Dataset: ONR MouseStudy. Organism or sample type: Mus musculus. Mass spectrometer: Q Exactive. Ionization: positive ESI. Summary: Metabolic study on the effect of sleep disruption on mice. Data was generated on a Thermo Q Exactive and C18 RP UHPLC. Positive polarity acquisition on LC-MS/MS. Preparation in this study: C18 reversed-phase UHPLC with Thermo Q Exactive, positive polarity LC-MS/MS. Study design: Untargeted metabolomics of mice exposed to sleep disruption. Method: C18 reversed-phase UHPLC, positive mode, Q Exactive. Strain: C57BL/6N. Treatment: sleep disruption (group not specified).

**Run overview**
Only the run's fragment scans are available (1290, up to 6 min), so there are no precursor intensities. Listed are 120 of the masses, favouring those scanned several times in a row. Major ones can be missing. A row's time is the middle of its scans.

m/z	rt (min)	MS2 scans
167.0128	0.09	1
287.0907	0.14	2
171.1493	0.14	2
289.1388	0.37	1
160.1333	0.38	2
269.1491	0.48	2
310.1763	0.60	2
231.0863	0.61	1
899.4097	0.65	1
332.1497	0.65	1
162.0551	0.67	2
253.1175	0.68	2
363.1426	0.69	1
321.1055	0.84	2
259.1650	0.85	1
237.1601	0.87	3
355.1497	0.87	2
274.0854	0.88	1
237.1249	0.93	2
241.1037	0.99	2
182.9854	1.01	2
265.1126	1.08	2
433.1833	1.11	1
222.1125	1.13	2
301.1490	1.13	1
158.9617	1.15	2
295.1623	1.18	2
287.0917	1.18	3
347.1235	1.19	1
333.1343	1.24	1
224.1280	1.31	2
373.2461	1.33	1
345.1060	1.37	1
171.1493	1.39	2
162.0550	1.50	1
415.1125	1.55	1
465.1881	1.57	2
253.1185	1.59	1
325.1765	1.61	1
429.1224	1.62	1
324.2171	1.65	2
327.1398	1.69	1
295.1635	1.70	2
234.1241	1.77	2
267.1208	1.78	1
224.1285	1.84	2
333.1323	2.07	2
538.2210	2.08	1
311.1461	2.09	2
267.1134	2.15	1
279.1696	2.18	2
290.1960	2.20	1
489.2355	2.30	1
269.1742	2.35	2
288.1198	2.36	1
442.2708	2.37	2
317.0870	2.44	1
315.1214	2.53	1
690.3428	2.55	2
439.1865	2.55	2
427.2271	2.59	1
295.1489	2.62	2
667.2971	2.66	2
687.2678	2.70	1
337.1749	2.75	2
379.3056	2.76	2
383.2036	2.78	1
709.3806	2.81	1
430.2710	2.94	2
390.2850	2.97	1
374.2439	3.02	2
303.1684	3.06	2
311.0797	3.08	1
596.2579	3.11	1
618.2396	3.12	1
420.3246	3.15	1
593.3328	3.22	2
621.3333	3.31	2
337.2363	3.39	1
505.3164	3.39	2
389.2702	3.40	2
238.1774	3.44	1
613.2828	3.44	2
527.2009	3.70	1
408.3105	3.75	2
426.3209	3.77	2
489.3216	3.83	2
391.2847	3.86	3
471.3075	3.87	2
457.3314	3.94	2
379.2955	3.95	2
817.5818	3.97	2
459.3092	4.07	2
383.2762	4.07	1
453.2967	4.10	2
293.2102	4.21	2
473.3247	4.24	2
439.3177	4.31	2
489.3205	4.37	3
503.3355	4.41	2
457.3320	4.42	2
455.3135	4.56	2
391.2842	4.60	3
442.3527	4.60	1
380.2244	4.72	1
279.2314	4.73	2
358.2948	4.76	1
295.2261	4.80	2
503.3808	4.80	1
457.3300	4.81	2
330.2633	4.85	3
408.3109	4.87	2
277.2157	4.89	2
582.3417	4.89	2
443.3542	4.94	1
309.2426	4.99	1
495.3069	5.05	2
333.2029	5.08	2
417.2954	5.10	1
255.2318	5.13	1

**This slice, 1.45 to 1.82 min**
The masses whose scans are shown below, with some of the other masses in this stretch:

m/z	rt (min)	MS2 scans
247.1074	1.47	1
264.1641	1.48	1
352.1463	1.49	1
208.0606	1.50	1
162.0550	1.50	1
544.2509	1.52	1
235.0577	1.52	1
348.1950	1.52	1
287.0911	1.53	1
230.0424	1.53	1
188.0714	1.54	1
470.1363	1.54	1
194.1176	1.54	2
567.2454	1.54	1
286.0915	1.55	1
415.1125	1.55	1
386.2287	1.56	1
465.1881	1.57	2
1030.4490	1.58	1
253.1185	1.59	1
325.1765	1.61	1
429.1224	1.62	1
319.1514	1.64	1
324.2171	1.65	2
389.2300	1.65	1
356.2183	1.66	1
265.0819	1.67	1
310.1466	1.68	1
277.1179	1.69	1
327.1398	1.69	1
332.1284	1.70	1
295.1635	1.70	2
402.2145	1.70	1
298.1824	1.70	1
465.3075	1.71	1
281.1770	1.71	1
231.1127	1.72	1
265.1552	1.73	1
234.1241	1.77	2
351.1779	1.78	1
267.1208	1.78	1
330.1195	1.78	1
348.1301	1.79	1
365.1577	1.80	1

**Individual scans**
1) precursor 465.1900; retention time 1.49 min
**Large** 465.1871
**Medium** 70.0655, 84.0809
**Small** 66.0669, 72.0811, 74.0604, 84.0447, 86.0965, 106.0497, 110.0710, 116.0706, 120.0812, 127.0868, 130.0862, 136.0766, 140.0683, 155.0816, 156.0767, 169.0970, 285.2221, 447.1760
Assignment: Fragments with one fitting formula: 136.0766 C8H10NO+, 120.0812 C8H10N+, 116.0706 C5H10NO2+, 110.0710 C5H8N3+, 106.0497 C3H8NO3+, 86.0965 C5H12N+, 84.0809 C5H10N+, 84.0447 C4H6NO+, 74.0604 C3H8NO+, 72.0811 C4H10N+, 70.0655 C4H8N+. Often a marker: 110.0710 (histidine immonium), 86.0965 (leucine or isoleucine immonium), 84.0809 (lysine or pipecolate immonium); isomers are possible. Candidate ion formulas, none certain: C21H30N4O6P+ 0.20. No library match.

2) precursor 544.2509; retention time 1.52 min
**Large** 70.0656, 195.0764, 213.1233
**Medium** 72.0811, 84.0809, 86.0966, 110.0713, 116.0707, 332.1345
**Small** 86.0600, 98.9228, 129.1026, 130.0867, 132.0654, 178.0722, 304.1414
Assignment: Ion formula probably C25H34N7O7+.
Annotated peaks: m/z 70.0656 C4H8N+; m/z 72.0811 C4H10N+; m/z 84.0809 C5H10N+; m/z 86.0600 C4H8NO+; m/z 86.0966 C5H12N+; m/z 110.0713 C5H8N3+; m/z 116.0707 C5H10NO2+; m/z 129.1026 C6H13N2O+; m/z 130.0867 C6H12NO2+; m/z 132.0654 C5H10NO3+; m/z 195.0764 C9H11N2O3+; m/z 213.1233 C10H17N2O3+; m/z 304.1414 C14H18N5O3+; m/z 332.1345 C15H18N5O4+

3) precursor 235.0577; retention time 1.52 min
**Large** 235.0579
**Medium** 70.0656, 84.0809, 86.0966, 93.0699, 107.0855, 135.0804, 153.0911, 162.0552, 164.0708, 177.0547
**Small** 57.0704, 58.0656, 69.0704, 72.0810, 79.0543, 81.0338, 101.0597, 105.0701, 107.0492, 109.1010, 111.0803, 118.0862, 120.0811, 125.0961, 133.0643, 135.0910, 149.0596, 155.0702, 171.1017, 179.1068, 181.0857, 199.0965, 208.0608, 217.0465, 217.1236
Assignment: Losses from the precursor: H2O to 217.0465. Fragments with one fitting formula: 118.0862 C5H12NO2+, 107.0855 C8H11+, 105.0701 C8H9+, 93.0699 C7H9+, 86.0966 C5H12N+, 84.0809 C5H10N+, 81.0338 C5H5O+, 79.0543 C6H7+, 72.0810 C4H10N+, 70.0656 C4H8N+, 69.0704 C5H9+, 58.0656 C3H8N+, 57.0704 C4H9+. Often a marker: 86.0966 (leucine or isoleucine immonium), 84.0809 (lysine or pipecolate immonium), 70.0656 (proline immonium); isomers are possible. No formula scored well. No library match.

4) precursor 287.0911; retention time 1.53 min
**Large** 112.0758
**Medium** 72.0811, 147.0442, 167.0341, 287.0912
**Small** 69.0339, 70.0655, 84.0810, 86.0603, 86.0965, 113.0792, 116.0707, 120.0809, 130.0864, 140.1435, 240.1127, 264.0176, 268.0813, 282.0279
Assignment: The ion is C16H15O5+. Much of the strong signal is not assigned to this ion.

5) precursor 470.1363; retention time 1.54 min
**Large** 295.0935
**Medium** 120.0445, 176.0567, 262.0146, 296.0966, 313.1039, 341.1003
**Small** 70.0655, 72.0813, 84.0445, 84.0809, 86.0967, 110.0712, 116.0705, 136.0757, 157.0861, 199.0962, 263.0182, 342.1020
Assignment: Fragments with one fitting formula: 116.0705 C5H10NO2+, 86.0967 C5H12N+, 84.0809 C5H10N+, 70.0655 C4H8N+. No formula scored well. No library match.

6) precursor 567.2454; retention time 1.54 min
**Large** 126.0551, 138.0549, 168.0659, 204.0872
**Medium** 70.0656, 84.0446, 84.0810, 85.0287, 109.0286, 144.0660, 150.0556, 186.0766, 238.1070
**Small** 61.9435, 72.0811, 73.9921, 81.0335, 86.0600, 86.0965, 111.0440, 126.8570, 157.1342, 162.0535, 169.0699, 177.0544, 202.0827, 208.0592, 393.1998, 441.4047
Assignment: Fragments with one fitting formula: 168.0659 C8H10NO3+, 157.1342 C8H17N2O+, 144.0660 C6H10NO3+, 86.0965 C5H12N+, 86.0600 C4H8NO+, 85.0287 C4H5O2+, 84.0810 C5H10N+, 84.0446 C4H6NO+, 72.0811 C4H10N+, 70.0656 C4H8N+. Often a marker: 84.0810 (lysine or pipecolate immonium), 84.0446 (glutamate or glutamine fragment), 70.0656 (proline immonium); isomers are possible. No formula scored well. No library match.

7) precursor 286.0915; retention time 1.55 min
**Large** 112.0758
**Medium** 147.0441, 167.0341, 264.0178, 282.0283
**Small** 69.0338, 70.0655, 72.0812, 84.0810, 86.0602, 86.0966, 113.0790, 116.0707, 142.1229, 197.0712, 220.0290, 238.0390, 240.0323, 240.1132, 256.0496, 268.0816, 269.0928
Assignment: Candidate ion formulas, none certain: C12H16NO7+ 0.81. If right, neutral C12H15NO7, [M+H]+. Under C12H16NO7+: peaks explained: 268.0816 C12H14NO6+, 167.0341 C8H7O4+, 147.0441 C9H7O2+, 116.0707 C5H10NO2+, 112.0758 C6H10NO+, 86.0966 C5H12N+, 84.0810 C5H10N+, 70.0655 C4H8N+. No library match.

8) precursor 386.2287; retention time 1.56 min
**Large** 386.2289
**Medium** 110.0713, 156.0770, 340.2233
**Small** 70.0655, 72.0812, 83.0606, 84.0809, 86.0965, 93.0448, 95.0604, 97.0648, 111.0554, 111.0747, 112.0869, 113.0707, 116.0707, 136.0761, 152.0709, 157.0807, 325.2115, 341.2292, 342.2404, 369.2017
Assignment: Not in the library, but it fragments like a known compound (CCCCCC(C)NC(Cc1cnc[nH]1)C(=O)O) offset by +132.0423 = +C5H8O4. So [M+H]+ of C18H31N3O6. Treat the relationship as a lead only.
Annotated peaks: m/z 83.0606 C4H7N2+; m/z 93.0448 C5H5N2+; m/z 95.0604 C5H7N2+; m/z 110.0713 C5H8N3+; m/z 112.0869 C5H10N3+; m/z 156.0770 C6H10N3O2+; m/z 340.2233 C17H30N3O4+ (CH2O2 lost); m/z 342.2404 C17H32N3O4+ (CO2 lost); m/z 386.2289 C18H32N3O6+ precursor

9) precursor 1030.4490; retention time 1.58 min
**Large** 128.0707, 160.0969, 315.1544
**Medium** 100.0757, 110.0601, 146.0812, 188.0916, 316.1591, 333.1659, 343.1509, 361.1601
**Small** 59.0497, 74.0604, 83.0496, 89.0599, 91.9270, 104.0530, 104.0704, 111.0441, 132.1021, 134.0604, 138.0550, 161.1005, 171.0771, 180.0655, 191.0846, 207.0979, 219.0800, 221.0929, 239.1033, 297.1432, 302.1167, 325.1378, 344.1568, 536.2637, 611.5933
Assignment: Fragments with one fitting formula: 146.0812 C6H12NO3+, 89.0599 C4H9O2+. No formula scored well. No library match.

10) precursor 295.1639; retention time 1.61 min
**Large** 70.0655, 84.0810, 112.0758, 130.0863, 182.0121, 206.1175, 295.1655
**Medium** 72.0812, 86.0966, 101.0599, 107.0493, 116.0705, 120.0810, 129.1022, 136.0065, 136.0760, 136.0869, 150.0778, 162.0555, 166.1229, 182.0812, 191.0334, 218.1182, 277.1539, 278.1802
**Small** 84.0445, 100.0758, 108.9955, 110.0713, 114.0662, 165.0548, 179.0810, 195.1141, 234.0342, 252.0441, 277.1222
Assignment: Ion C15H23N2O4+, likely [M+H]+ of C15H22N2O4; structure open. Likely class: Carboxylic acids and derivatives. This scan alone may not settle the call.
Ranked candidates for C15H22N2O4 [M+H]+: 0.29 2-(6-aminohexanoylamino)-3-(4-hydroxyphenyl)propanoic acid, NCCCCCC(=O)NC(Cc1ccc(O)cc1)C(=O)O; 0.18 H-Leu-Tyr-OH, CC(C)CC(N)C(=O)NC(Cc1ccc(O)cc1)C(=O)O; 0.09 Ile-Tyr, CCC(C)C(N)C(=O)NC(Cc1ccc(O)cc1)C(=O)O; 0.04 H-Tyr-Ile-OH, CCC(C)C(NC(=O)C(N)Cc1ccc(O)cc1)C(=O)O; 0.40 other
Annotated peaks: m/z 70.0655 C4H8N+; m/z 72.0812 C4H10N+; m/z 84.0445 C4H6NO+; m/z 84.0810 C5H10N+; m/z 86.0966 C5H12N+; m/z 100.0758 C5H10NO+; m/z 101.0599 C5H9O2+; m/z 107.0493 C7H7O+; m/z 112.0758 C6H10NO+; m/z 116.0705 C5H10NO2+; m/z 120.0810 C8H10N+; m/z 129.1022 C6H13N2O+; m/z 130.0863 C6H12NO2+; m/z 136.0760 C8H10NO+; m/z 150.0778 C8H10N2O+•; m/z 162.0555 C9H8NO2+; m/z 165.0548 C9H9O3+; m/z 166.1229 C10H16NO+; m/z 179.0810 C9H11N2O2+; m/z 182.0812 C9H12NO3+; m/z 195.1141 C10H15N2O2+; m/z 206.1175 C12H16NO2+ (C3H7NO2 lost); m/z 218.1182 C13H16NO2+ (C2H7NO2 lost); m/z 277.1539 C15H21N2O3+ (H2O lost); m/z 295.1655 C15H23N2O4+ precursor

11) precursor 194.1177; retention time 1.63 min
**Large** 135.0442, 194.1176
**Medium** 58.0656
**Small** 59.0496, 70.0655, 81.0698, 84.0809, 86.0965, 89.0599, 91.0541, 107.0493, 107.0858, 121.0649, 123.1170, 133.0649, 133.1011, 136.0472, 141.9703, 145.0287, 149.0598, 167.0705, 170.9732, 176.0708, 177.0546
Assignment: Ion C11H16NO2+, likely [M+H]+ of C11H15NO2; structure open.
Annotated peaks: m/z 58.0656 C3H8N+; m/z 59.0496 C3H7O+; m/z 84.0809 C5H10N+; m/z 91.0541 C7H7+; m/z 107.0493 C7H7O+ (C4H9NO lost); m/z 123.1170 C9H15+ (C2HNO2 lost); m/z 135.0442 C8H7O2+ (C3H9N lost); m/z 149.0598 C9H9O2+ (C2H7N lost); m/z 194.1176 C11H16NO2+ precursor

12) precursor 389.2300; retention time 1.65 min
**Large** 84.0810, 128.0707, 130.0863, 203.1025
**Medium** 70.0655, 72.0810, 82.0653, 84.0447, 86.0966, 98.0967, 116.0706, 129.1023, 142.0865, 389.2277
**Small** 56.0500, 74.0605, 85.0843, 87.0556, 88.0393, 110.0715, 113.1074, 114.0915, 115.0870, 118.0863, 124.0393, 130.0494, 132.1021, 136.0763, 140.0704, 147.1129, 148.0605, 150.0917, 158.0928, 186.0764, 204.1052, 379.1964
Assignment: Ion C18H33N2O7+, likely [M+H]+ of C18H32N2O7; structure open. Likely class: Carboxylic acids and derivatives.
Annotated peaks: m/z 70.0655 C4H8N+; m/z 72.0810 C4H10N+; m/z 82.0653 C5H8N+; m/z 84.0447 C4H6NO+; m/z 84.0810 C5H10N+; m/z 86.0966 C5H12N+; m/z 87.0556 C3H7N2O+; m/z 98.0967 C6H12N+; m/z 114.0915 C6H12NO+; m/z 116.0706 C5H10NO2+; m/z 124.0393 C6H6NO2+; m/z 128.0707 C6H10NO2+; m/z 129.1023 C6H13N2O+; m/z 130.0863 C6H12NO2+; m/z 142.0865 C7H12NO2+; m/z 147.1129 C6H15N2O2+; m/z 203.1025 C8H15N2O4+; m/z 389.2277 C18H33N2O7+ precursor

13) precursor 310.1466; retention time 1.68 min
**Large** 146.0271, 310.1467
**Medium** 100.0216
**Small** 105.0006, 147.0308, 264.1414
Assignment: Formula only (level 4): C16H23NO3S, [M+H]+.
Annotated peaks: m/z 100.0216 C4H6NS+; m/z 105.0006 C3H5O2S+; m/z 146.0271 C5H8NO2S+; m/z 310.1467 C16H24NO3S+ precursor

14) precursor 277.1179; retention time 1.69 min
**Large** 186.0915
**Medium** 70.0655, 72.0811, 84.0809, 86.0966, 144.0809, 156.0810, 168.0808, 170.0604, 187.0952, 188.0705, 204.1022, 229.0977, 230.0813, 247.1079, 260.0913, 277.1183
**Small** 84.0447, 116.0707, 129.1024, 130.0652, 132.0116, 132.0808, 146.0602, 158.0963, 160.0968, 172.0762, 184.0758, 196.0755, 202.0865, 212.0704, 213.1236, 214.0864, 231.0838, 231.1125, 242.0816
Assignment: Ion C14H17N2O4+, likely [M+H]+ of C14H16N2O4; structure open.
Annotated peaks: m/z 70.0655 C4H8N+; m/z 72.0811 C4H10N+; m/z 84.0447 C4H6NO+; m/z 84.0809 C5H10N+; m/z 86.0966 C5H12N+; m/z 116.0707 C5H10NO2+; m/z 130.0652 C9H8N+; m/z 132.0808 C9H10N+; m/z 144.0809 C10H10N+; m/z 146.0602 C9H8NO+; m/z 156.0810 C11H10N+; m/z 158.0963 C11H12N+; m/z 168.0808 C12H10N+; m/z 170.0604 C11H8NO+; m/z 184.0758 C12H10NO+ (C2H7NO3 lost); m/z 186.0915 C12H12NO+ (C2H5NO3 lost); m/z 188.0705 C11H10NO2+ (C3H7NO2 lost); m/z 196.0755 C13H10NO+; m/z 202.0865 C12H12NO2+ (C2H5NO2 lost); m/z 204.1022 C12H14NO2+ (C2H3NO2 lost); m/z 214.0864 C13H12NO2+ (CH5NO2 lost); m/z 229.0977 C13H13N2O2+ (CH4O2 lost); m/z 230.0813 C13H12NO3+ (CH5NO lost); m/z 231.1125 C13H15N2O2+ (CH2O2 lost); m/z 242.0816 C14H12NO3+ (H2O + NH3 lost); m/z 247.1079 C13H15N2O3+ (CH2O lost); m/z 260.0913 C14H14NO4+ (NH3 lost); m/z 277.1183 C14H17N2O4+ precursor

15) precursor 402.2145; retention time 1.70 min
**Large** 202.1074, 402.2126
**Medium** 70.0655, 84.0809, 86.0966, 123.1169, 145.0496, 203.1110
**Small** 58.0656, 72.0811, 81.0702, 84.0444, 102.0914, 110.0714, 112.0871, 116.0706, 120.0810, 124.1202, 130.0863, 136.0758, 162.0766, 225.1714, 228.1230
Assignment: Ion C19H32NO8+, likely [M+H]+ of C19H31NO8; structure open. Likely class: Carboxylic acids and derivatives.
Ranked candidates for C19H31NO8 [M+H]+: 0.22 CC1(C)CC(OC(=O)CCC(=O)O)CC(C)(C)N1CCOC(=O)CCC(=O)O (in silico); 0.78 other
Annotated peaks: m/z 70.0655 C4H8N+; m/z 72.0811 C4H10N+; m/z 81.0702 C6H9+; m/z 84.0809 C5H10N+; m/z 86.0966 C5H12N+; m/z 102.0914 C5H12NO+; m/z 116.0706 C5H10NO2+; m/z 123.1169 C9H15+; m/z 145.0496 C6H9O4+; m/z 162.0766 C6H12NO4+; m/z 202.1074 C9H16NO4+; m/z 228.1230 C11H18NO4+; m/z 402.2126 C19H32NO8+ precursor

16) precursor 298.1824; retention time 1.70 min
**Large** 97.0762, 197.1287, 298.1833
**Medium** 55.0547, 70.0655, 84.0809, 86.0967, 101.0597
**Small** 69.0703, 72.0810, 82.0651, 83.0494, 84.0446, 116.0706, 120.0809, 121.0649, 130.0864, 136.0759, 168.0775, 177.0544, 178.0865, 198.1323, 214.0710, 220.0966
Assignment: Fragments with one fitting formula: 97.0762 C5H9N2+, 86.0967 C5H12N+, 84.0809 C5H10N+, 82.0651 C5H8N+, 72.0810 C4H10N+, 70.0655 C4H8N+, 69.0703 C5H9+, 55.0547 C4H7+. Often a marker: 86.0967 (leucine or isoleucine immonium), 84.0809 (lysine or pipecolate immonium), 70.0655 (proline immonium); isomers are possible. No formula scored well. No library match.

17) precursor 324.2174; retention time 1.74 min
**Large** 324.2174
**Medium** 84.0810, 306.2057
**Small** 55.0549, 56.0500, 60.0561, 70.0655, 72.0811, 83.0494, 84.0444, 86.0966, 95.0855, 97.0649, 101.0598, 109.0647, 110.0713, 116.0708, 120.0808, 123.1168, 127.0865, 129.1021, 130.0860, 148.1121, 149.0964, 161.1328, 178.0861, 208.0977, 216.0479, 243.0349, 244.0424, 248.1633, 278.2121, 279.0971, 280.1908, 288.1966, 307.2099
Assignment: Ion C18H30NO4+, likely [M+H]+ of C18H29NO4; structure open.
Annotated peaks: m/z 55.0549 C4H7+; m/z 56.0500 C3H6N+; m/z 70.0655 C4H8N+; m/z 72.0811 C4H10N+; m/z 83.0494 C5H7O+; m/z 84.0444 C4H6NO+; m/z 84.0810 C5H10N+; m/z 86.0966 C5H12N+; m/z 95.0855 C7H11+; m/z 97.0649 C6H9O+; m/z 101.0598 C5H9O2+; m/z 109.0647 C7H9O+; m/z 116.0708 C5H10NO2+; m/z 120.0808 C8H10N+; m/z 123.1168 C9H15+; m/z 130.0860 C6H12NO2+; m/z 148.1121 C10H14N+; m/z 149.0964 C10H13O+; m/z 161.1328 C12H17+; m/z 178.0861 C10H12NO2+; m/z 208.0977 C11H14NO3+; m/z 248.1633 C15H22NO2+ (C3H8O2 lost); m/z 278.2121 C17H28NO2+ (CH2O2 lost); m/z 280.1908 C16H26NO3+ (C2H4O lost); m/z 288.1966 C18H26NO2+ (2 H2O lost); m/z 306.2057 C18H28NO3+ (H2O lost); m/z 324.2174 C18H30NO4+ precursor

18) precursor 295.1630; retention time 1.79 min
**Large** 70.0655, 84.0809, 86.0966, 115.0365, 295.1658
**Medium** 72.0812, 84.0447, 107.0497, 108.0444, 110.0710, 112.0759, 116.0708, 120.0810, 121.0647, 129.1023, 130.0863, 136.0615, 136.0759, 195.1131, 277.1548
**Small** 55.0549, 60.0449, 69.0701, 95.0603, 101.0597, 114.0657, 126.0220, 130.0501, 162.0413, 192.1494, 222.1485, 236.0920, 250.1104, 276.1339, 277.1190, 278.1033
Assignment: [M+H]+ of C15H22N2O4; probably H-Leu-Tyr-OH, CC(C)CC(N)C(=O)NC(Cc1ccc(O)cc1)C(=O)O or a near isomer. Likely class: Carboxylic acids and derivatives.
Ranked candidates for C15H22N2O4 [M+H]+: 0.11 H-Leu-Tyr-OH, CC(C)CC(N)C(=O)NC(Cc1ccc(O)cc1)C(=O)O; 0.04 Ile-Tyr, CCC(C)C(N)C(=O)NC(Cc1ccc(O)cc1)C(=O)O; 0.85 other
Annotated peaks: m/z 55.0549 C4H7+; m/z 60.0449 C2H6NO+; m/z 69.0701 C5H9+; m/z 70.0655 C4H8N+; m/z 72.0812 C4H10N+; m/z 84.0447 C4H6NO+; m/z 84.0809 C5H10N+; m/z 86.0966 C5H12N+; m/z 95.0603 C5H7N2+; m/z 101.0597 C5H9O2+; m/z 107.0497 C7H7O+; m/z 108.0444 C6H6NO+; m/z 112.0759 C6H10NO+; m/z 116.0708 C5H10NO2+; m/z 120.0810 C8H10N+; m/z 121.0647 C8H9O+; m/z 129.1023 C6H13N2O+; m/z 130.0501 C5H8NO3+; m/z 130.0863 C6H12NO2+; m/z 136.0759 C8H10NO+; m/z 195.1131 C10H15N2O2+; m/z 222.1485 C13H20NO2+ (C2H3NO2 lost); m/z 236.0920 C12H14NO4+ (C3H9N lost); m/z 277.1548 C15H21N2O3+ (H2O lost); m/z 295.1658 C15H23N2O4+ precursor

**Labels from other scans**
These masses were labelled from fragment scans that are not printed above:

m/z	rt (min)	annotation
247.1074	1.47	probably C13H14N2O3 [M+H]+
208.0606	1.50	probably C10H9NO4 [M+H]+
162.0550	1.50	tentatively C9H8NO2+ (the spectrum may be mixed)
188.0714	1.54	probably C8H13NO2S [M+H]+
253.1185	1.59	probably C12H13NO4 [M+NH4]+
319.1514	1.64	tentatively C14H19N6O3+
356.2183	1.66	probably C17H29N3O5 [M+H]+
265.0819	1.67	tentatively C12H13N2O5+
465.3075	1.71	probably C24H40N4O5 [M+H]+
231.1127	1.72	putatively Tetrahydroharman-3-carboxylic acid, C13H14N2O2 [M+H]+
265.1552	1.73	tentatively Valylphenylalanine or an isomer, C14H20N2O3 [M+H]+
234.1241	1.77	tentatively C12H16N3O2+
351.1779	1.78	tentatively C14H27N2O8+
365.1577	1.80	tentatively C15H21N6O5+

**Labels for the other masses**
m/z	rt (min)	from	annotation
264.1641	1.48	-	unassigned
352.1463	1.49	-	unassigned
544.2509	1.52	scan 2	tentatively C25H34N7O7+
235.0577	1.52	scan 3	unassigned
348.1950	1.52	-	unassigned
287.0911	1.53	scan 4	probably C16H15O5+ (the spectrum may be mixed)
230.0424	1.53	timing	probably [M+Na]+ of the molecule that gives 208.0606 (C10H9NO4)
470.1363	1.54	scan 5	unassigned
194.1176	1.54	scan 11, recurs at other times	probably C11H15NO2 [M+H]+ (perhaps background, or a peak's tail)
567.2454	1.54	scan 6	unassigned
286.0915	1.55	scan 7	unassigned
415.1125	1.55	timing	probably [2M+H]+ of the molecule that gives 208.0606 (C10H9NO4)
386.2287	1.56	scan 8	probably C18H31N3O6 [M+H]+
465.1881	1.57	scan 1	unassigned
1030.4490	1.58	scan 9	unassigned
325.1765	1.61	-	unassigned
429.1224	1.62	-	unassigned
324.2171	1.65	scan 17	probably C18H29NO4 [M+H]+
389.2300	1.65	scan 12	probably C18H32N2O7 [M+H]+
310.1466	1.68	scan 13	probably C16H23NO3S [M+H]+
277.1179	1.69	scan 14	probably C14H16N2O4 [M+H]+
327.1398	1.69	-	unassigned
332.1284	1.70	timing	probably [M+Na]+ of the molecule that gives 310.1466 (C16H23NO3S)
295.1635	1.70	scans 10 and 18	likely H-Leu-Tyr-OH or an isomer, C15H22N2O4 [M+H]+
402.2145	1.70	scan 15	probably C19H31NO8 [M+H]+
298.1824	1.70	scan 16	unassigned
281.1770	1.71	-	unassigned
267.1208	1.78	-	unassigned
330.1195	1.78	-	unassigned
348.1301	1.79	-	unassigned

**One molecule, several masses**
- At 1.50 min, 3 masses probably come from one molecule, C10H9NO4: 208.0606 [M+H]+, 230.0424 [M+Na]+ and 415.1125 [2M+H]+.
- At 1.68 min, 2 masses probably come from one molecule, C16H23NO3S: 310.1466 [M+H]+ and 332.1284 [M+Na]+.